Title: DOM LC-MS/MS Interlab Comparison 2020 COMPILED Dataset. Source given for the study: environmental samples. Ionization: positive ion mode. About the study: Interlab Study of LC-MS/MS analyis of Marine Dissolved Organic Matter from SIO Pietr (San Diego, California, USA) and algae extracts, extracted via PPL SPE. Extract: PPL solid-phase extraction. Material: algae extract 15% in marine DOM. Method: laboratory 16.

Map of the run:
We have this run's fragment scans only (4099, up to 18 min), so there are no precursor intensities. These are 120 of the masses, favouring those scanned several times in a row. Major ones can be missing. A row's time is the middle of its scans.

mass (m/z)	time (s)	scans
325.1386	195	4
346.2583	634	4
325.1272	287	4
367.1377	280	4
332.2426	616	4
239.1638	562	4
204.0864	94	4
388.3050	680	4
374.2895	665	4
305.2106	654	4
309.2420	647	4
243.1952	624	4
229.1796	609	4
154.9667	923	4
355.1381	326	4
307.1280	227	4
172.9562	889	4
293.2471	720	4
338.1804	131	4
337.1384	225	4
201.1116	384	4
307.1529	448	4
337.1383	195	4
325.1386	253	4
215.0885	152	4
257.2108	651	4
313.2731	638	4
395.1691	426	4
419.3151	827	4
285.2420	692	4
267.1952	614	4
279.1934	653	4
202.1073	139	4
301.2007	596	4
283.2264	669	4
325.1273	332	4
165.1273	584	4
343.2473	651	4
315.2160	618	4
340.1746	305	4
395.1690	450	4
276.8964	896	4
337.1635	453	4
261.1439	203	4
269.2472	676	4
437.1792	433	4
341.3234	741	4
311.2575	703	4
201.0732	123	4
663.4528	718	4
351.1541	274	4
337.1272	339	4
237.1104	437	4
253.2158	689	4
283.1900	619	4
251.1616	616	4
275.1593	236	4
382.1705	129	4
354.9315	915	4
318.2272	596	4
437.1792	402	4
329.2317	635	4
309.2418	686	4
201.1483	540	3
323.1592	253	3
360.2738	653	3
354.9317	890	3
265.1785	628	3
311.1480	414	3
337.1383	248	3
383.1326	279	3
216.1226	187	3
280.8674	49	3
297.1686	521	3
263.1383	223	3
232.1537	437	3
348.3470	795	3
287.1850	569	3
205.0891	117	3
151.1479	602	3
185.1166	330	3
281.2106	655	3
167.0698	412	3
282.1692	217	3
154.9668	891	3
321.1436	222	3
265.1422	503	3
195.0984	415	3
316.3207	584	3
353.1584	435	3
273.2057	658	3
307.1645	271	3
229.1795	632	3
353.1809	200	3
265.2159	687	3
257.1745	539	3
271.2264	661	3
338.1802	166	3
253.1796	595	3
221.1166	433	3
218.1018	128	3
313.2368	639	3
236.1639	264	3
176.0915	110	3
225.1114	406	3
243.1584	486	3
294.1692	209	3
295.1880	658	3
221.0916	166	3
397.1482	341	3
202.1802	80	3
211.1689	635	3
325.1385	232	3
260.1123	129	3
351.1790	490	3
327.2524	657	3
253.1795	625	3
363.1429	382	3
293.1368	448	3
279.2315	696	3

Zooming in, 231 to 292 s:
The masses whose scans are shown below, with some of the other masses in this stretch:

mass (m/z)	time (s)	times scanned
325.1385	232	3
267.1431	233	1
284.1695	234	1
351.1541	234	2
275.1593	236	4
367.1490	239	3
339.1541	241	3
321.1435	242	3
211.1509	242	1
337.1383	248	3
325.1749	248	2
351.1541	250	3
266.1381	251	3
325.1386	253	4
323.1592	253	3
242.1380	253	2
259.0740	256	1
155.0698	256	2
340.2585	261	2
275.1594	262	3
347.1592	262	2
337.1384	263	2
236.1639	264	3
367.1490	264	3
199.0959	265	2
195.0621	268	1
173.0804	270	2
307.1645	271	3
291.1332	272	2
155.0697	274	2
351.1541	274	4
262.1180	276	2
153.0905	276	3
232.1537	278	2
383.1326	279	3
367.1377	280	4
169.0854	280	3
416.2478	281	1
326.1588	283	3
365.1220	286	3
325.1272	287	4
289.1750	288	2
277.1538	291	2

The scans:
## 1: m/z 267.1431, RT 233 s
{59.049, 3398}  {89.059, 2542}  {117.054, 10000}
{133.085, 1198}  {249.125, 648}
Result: Level 3: related to the [M+H]+ ion of 2,5,8,11,14-Pentaoxahexadecan-16-ol, COCCOCCOCCOCCOCCO, with +O -H2 (+13.9793 Da). (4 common, 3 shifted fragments) Likely C11H22O7, observed as [M+H]+. Most simply CH2 oxidized to a carbonyl, position undetermined. The scaffold is a hypothesis.
Peaks:
133.085 C6H13O3+
117.054 C5H9O3+
89.059 C4H9O2+
59.049 C3H7O+

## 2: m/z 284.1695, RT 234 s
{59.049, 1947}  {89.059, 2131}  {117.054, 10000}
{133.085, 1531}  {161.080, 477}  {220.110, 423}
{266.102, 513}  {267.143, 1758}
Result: Comes out with scan 1, and together they fit one molecule, C11H22O7, as [M+H]+ there and [M+NH4]+ here. Tentatively COC(=O)COCCOCCOCCOCCO (C11H22O7, [M+NH4]+). (p = 0.67).
Peaks:
267.143 C11H23O7+
133.085 C6H13O3+
117.054 C5H9O3+
89.059 C4H9O2+
59.049 C3H7O+
Ranked candidates for C11H22O7 [M+NH4]+:
COC(=O)COCCOCCOCCOCCO (0.67)
not listed (0.33)

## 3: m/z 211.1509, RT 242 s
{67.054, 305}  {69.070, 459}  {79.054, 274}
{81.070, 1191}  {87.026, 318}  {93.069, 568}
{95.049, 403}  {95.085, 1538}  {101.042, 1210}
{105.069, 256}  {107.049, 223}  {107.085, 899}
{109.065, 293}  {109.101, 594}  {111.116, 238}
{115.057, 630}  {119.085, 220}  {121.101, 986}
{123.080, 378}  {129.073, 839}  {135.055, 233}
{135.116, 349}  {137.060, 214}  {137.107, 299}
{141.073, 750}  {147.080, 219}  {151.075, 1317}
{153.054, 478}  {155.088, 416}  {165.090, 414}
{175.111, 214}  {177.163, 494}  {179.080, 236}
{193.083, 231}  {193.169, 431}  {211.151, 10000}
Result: Ion formula C13H23S+; adduct and structure open. (p = 0.99).
Peaks:
211.151 precursor
177.163 C13H21+
155.088 C9H15S+
141.073 C8H13S+
135.116 C10H15+
129.073 C7H13S+
121.101 C9H13+
119.085 C9H11+
115.057 C6H11S+
111.116 C8H15+
109.101 C8H13+
107.085 C8H11+
105.069 C8H9+
101.042 C5H9S+
95.085 C7H11+
93.069 C7H9+
87.026 C4H7S+
81.070 C6H9+
79.054 C6H7+
69.070 C5H9+
67.054 C5H7+

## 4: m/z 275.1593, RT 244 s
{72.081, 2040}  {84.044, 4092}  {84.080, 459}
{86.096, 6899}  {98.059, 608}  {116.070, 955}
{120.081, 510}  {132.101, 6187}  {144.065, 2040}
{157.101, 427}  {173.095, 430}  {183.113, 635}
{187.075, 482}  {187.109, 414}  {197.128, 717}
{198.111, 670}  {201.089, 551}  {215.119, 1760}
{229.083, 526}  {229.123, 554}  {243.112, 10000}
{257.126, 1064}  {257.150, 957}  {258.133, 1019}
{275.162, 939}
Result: Likely formula C12H22N2O5 ([M+H]+, ion C12H23N2O5+). (p = 0.98). Likely class: Carboxylic acids and derivatives.
Peaks:
275.162 precursor
258.133 C12H20NO5+
257.150 C12H21N2O4+
257.126 C12H19NO5+•
198.111 C10H16NO3+
197.128 C10H17N2O2+
183.113 C9H15N2O2+
144.065 C6H10NO3+
132.101 C6H14NO2+
120.081 C8H10N+
116.070 C5H10NO2+
98.059 C5H8NO+
86.096 C5H12N+
84.080 C5H10N+
84.044 C4H6NO+
72.081 C4H10N+
Ranked candidates for C12H22N2O5 [M+H]+:
COC(=O)C(N)CCC(=O)NC(CC(C)C)C(=O)O (in silico) (0.10)
not listed (0.90)

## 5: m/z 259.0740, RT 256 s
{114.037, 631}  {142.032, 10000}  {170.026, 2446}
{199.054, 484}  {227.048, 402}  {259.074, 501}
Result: Likely formula C10H14N2O4S ([M+H]+, ion C10H15N2O4S+). (p = 0.97). Likely class: Carboxylic acids and derivatives.
Peaks:
259.074 precursor
227.048 C9H11N2O3S+
199.054 C8H11N2O2S+
170.026 C7H8NO2S+
142.032 C6H8NOS+
114.037 C5H8NS+

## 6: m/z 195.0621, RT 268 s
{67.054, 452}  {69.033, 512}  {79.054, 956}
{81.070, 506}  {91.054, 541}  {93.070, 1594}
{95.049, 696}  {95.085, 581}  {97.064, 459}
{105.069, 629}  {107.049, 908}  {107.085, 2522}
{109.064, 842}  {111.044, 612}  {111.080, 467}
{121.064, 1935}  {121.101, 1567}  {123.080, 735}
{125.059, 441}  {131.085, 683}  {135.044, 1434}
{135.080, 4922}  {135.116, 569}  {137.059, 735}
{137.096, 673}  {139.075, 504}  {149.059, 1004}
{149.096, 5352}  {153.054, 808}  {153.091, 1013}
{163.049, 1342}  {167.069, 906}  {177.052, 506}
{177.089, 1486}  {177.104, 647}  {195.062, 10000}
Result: Ion formula C8H12NaO4+; adduct and structure open. This ion alone may not settle the call.

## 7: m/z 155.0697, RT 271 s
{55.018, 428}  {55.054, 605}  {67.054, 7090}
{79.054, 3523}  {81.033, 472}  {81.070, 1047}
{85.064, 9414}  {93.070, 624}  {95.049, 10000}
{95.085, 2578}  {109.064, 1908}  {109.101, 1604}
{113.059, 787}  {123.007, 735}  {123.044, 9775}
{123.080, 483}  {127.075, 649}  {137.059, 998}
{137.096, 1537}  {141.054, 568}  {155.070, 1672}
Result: Best ion formula, uncertain: C8H11O3+. A better scan would help confirm this. (p = 0.55).
Peaks:
155.070 precursor
141.054 C7H9O3+
137.059 C8H9O2+
127.075 C7H11O2+
123.044 C7H7O2+
113.059 C6H9O2+
109.064 C7H9O+
95.049 C6H7O+
93.070 C7H9+
85.064 C5H9O+
81.070 C6H9+
81.033 C5H5O+
79.054 C6H7+
67.054 C5H7+
55.054 C4H7+
55.018 C3H3O+

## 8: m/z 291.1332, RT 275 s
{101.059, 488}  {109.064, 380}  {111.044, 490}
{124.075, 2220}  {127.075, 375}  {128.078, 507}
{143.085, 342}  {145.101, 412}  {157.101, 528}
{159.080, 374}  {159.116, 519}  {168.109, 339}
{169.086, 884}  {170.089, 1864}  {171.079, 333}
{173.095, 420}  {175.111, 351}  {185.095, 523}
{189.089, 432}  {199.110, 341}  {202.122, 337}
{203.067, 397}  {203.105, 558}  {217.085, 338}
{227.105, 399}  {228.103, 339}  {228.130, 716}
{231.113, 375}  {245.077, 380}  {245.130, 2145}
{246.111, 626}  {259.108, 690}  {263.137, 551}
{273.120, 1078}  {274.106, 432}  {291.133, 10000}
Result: Ion formula C15H19N2O4+; adduct and structure open. (p = 0.99).
Peaks:
291.133 precursor
274.106 C15H16NO4+
259.108 C14H15N2O3+
246.111 C14H16NO3+
231.113 C13H15N2O2+
217.085 C13H13O3+
202.122 C13H16NO+
185.095 C13H13O+
175.111 C12H15O+
173.095 C12H13O+
171.079 C12H11O+
169.086 C9H13O3+
159.116 C12H15+
159.080 C11H11O+
157.101 C12H13+
145.101 C11H13+
143.085 C11H11+
127.075 C7H11O2+
124.075 C7H10NO+
111.044 C6H7O2+
109.064 C7H9O+
101.059 C5H9O2+

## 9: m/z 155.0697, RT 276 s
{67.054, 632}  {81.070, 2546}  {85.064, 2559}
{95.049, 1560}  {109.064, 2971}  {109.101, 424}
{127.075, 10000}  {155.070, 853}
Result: Ion formula C8H11O3+; adduct and structure open. (p = 1.00).
Peaks:
155.070 precursor
127.075 C7H11O2+
109.064 C7H9O+
95.049 C6H7O+
85.064 C5H9O+
81.070 C6H9+
67.054 C5H7+

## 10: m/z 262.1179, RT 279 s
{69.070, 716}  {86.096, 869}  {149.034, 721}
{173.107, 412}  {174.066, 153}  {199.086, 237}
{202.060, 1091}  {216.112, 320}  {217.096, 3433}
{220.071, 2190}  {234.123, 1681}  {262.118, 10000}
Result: Level 2: Imazapyr | C13H15N3O3 | [M+H]+ | CC(C)C1(C)N=C(c2ncccc2C(=O)O)NC1=O.
Peaks:
262.118 precursor
234.123 C12H16N3O2+
220.071 C10H10N3O3+
217.096 C12H13N2O2+
216.112 C12H14N3O+
202.060 C10H8N3O2+
199.086 C12H11N2O+
174.066 C9H8N3O+
173.107 C11H13N2+
149.034 C7H5N2O2+
86.096 C5H12N+
69.070 C5H9+

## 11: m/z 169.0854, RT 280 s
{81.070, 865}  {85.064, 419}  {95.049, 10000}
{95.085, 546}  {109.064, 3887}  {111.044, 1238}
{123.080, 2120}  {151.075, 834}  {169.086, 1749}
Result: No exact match. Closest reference: 3-hydroxy-4,6-nonadienoic acid, CCC=CC=CC(O)CC(=O)O ([M+H-H2O]+ 153.0910), shifted by +15.9949 (+O). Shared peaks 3, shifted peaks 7. That gives C9H13O3+. The formula is firmer than the structure.
Peaks:
169.086 precursor
151.075 C9H11O2+
123.080 C8H11O+
111.044 C6H7O2+
109.064 C7H9O+
95.049 C6H7O+
81.070 C6H9+

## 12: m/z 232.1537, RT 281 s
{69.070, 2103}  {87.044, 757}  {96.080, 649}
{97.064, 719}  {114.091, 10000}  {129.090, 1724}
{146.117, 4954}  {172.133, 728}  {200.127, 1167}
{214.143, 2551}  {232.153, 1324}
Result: Ion formula C11H22NO4+; adduct and structure open. (p = 1.00). Likely class: Fatty Acyls.
Peaks:
232.153 precursor
214.143 C11H20NO3+
200.127 C10H18NO3+
172.133 C9H18NO2+
146.117 C7H16NO2+
129.090 C7H13O2+
114.091 C6H12NO+
97.064 C6H9O+
96.080 C6H10N+
87.044 C4H7O2+
69.070 C5H9+

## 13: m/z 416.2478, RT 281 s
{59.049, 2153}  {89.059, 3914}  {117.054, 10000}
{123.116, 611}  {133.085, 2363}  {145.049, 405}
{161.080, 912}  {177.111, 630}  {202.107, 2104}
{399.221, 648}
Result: Ion formula C17H38NO10+; adduct and structure open. (p = 0.99). Likely class: Carboxylic acids and derivatives.
Peaks:
399.221 C17H35O10+
202.107 C9H16NO4+
177.111 C8H17O4+
161.080 C7H13O4+
145.049 C6H9O4+
133.085 C6H13O3+
123.116 C9H15+
117.054 C5H9O3+
89.059 C4H9O2+
59.049 C3H7O+

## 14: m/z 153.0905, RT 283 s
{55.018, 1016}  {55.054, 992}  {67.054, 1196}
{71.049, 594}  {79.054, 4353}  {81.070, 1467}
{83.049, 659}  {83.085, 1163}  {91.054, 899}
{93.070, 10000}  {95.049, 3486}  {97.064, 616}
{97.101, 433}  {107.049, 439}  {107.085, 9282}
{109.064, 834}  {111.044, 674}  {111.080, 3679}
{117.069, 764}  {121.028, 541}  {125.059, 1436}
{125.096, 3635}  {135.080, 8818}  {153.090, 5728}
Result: Ion formula C9H13O2+; adduct and structure open. Possibly formed in the source. (p = 1.00).
Peaks:
153.090 precursor
135.080 C9H11O+
125.096 C8H13O+
125.059 C7H9O2+
117.069 C9H9+
111.080 C7H11O+
111.044 C6H7O2+
109.064 C7H9O+
107.085 C8H11+
107.049 C7H7O+
97.101 C7H13+
97.064 C6H9O+
95.049 C6H7O+
93.070 C7H9+
91.054 C7H7+
83.085 C6H11+
83.049 C5H7O+
81.070 C6H9+
79.054 C6H7+
71.049 C4H7O+
67.054 C5H7+
55.054 C4H7+
55.018 C3H3O+

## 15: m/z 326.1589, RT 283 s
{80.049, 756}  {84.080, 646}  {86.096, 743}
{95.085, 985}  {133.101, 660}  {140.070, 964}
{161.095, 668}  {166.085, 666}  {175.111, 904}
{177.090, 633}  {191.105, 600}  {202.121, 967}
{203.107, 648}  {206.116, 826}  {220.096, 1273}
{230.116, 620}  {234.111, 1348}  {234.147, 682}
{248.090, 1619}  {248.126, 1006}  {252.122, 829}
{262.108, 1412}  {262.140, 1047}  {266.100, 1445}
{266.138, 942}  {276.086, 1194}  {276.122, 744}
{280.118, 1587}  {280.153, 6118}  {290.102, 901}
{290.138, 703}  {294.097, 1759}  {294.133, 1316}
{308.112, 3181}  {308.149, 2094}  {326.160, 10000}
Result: Likely formula C16H23NO6 ([M+H]+, ion C16H24NO6+). (p = 0.93). Likely class: Carboxylic acids and derivatives.
Peaks:
326.160 precursor
308.149 C16H22NO5+
294.133 C15H20NO5+
290.138 C16H20NO4+
280.153 C15H22NO4+
280.118 C14H18NO5+
276.122 C15H18NO4+
266.138 C14H20NO4+
262.108 C14H16NO4+
252.122 C13H18NO4+
248.090 C13H14NO4+
234.111 C13H16NO3+
220.096 C12H14NO3+
203.107 C13H15O2+
202.121 C13H16NO+
191.105 C12H15O2+
177.090 C11H13O2+
175.111 C12H15O+
166.085 C9H12NO2+
161.095 C11H13O+
140.070 C7H10NO2+
133.101 C10H13+
95.085 C7H11+
86.096 C5H12N+
84.080 C5H10N+
80.049 C5H6N+
Ranked candidates for C16H23NO6 [M+H]+:
COC(=O)CC1C(C(C)=CC=CC(C)C(=O)O)CNC1C(=O)O (in silico) (0.09)
CC(=CC=CC(C)(C)C(=O)O)C1CNC(C(=O)O)C1CC(=O)O (0.06)
COC(=O)C(C)C=CC=C(C)C1CNC(C(=O)O)C1CC(=O)O (in silico) (0.03)
not listed (0.82)

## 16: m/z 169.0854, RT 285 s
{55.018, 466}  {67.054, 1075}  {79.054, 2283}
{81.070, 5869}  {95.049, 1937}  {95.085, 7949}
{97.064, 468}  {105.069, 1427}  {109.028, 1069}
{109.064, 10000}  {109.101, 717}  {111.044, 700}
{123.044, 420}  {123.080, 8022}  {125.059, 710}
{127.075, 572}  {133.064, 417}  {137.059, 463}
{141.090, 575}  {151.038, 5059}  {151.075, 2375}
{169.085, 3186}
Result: Ion formula C9H13O3+; adduct and structure open. (p = 1.00).
Peaks:
169.085 precursor
151.075 C9H11O2+
141.090 C8H13O2+
137.059 C8H9O2+
133.064 C9H9O+
127.075 C7H11O2+
125.059 C7H9O2+
123.080 C8H11O+
123.044 C7H7O2+
111.044 C6H7O2+
109.064 C7H9O+
109.028 C6H5O2+
105.069 C8H9+
97.064 C6H9O+
95.085 C7H11+
95.049 C6H7O+
81.070 C6H9+
79.054 C6H7+
67.054 C5H7+
55.018 C3H3O+

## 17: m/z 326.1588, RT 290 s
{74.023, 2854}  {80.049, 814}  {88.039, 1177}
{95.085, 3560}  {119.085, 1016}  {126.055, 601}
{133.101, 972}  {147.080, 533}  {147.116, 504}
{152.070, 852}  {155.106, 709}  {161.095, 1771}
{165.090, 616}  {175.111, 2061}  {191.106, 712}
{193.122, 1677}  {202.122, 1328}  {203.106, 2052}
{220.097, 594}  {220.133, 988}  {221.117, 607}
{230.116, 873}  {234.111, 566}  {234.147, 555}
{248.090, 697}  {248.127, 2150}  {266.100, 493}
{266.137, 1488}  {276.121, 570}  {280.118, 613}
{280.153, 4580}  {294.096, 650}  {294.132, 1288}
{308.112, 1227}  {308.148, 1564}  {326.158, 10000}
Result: Likely formula C16H23NO6 ([M+H]+, ion C16H24NO6+). (p = 0.94).
Peaks:
326.158 precursor
308.148 C16H22NO5+
294.132 C15H20NO5+
280.153 C15H22NO4+
280.118 C14H18NO5+
276.121 C15H18NO4+
266.137 C14H20NO4+
248.127 C14H18NO3+
248.090 C13H14NO4+
234.111 C13H16NO3+
230.116 C14H16NO2+
221.117 C13H17O3+
220.133 C13H18NO2+
220.097 C12H14NO3+
203.106 C13H15O2+
202.122 C13H16NO+
193.122 C12H17O2+
191.106 C12H15O2+
175.111 C12H15O+
165.090 C10H13O2+
161.095 C11H13O+
155.106 C9H15O2+
152.070 C8H10NO2+
147.116 C11H15+
147.080 C10H11O+
133.101 C10H13+
126.055 C6H8NO2+
119.085 C9H11+
95.085 C7H11+
88.039 C3H6NO2+
80.049 C5H6N+
74.023 C2H4NO2+
Ranked candidates for C16H23NO6 [M+H]+:
COC(=O)C(C)C=CC=C(C)C1CNC(C(=O)O)C1CC(=O)O (in silico) (0.08)
CC(=CC=CC(C)(C)C(=O)O)C1CNC(C(=O)O)C1CC(=O)O (0.04)
COC(=O)C1NCC(C(C)=CC=CC(C)C(=O)O)C1CC(=O)O (in silico) (0.03)
COC(=O)CC1C(C(C)=CC=CC(C)C(=O)O)CNC1C(=O)O (in silico) (0.03)
not listed (0.82)

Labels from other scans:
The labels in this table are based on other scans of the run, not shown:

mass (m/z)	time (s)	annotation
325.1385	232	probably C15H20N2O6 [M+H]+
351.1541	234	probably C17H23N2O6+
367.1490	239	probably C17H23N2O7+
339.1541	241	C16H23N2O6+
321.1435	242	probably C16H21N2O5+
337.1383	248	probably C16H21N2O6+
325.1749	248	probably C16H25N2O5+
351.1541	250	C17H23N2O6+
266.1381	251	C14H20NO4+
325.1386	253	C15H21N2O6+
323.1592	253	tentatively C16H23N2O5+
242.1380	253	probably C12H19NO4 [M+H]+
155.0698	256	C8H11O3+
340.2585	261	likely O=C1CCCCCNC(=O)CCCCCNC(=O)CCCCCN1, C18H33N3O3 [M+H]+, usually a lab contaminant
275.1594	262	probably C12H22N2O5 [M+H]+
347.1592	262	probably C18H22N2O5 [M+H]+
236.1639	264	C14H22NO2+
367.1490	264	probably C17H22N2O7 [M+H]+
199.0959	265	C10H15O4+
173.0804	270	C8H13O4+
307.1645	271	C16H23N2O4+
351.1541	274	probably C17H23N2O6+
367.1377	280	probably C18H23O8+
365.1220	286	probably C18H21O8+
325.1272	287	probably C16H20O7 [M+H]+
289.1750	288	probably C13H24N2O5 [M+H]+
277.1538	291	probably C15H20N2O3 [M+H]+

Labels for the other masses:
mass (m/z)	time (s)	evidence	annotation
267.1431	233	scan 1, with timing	probably [M+H]+ of the molecule that gives 284.1695 (tentatively COC(=O)COCCOCCOCCOCCO), usually a lab contaminant
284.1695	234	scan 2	tentatively COC(=O)COCCOCCOCCOCCO, C11H22O7 [M+NH4]+, usually a lab contaminant
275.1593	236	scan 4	probably C12H22N2O5 [M+H]+
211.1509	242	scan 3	C13H23S+
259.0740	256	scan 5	probably C10H14N2O4S [M+H]+
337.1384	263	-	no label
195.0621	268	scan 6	probably C8H12NaO4+
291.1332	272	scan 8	C15H19N2O4+
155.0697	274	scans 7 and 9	tentatively C8H11O3+
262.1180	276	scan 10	putatively Imazapyr, C13H15N3O3 [M+H]+
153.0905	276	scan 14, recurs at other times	C9H13O2+ (perhaps background, or a peak's tail)
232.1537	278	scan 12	C11H22NO4+
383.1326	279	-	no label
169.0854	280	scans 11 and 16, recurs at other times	C9H13O3+ (perhaps background, or a peak's tail)
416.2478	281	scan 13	C17H38NO10+, in a PEG-type series, so probably a contaminant
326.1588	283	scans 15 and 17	probably C16H23NO6 [M+H]+

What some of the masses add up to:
- At 234 s, 2 masses probably come from one molecule, tentatively COC(=O)COCCOCCOCCOCCO (C11H22O7), usually a lab contaminant: 284.1695 [M+NH4]+ and 267.1431 [M+H]+.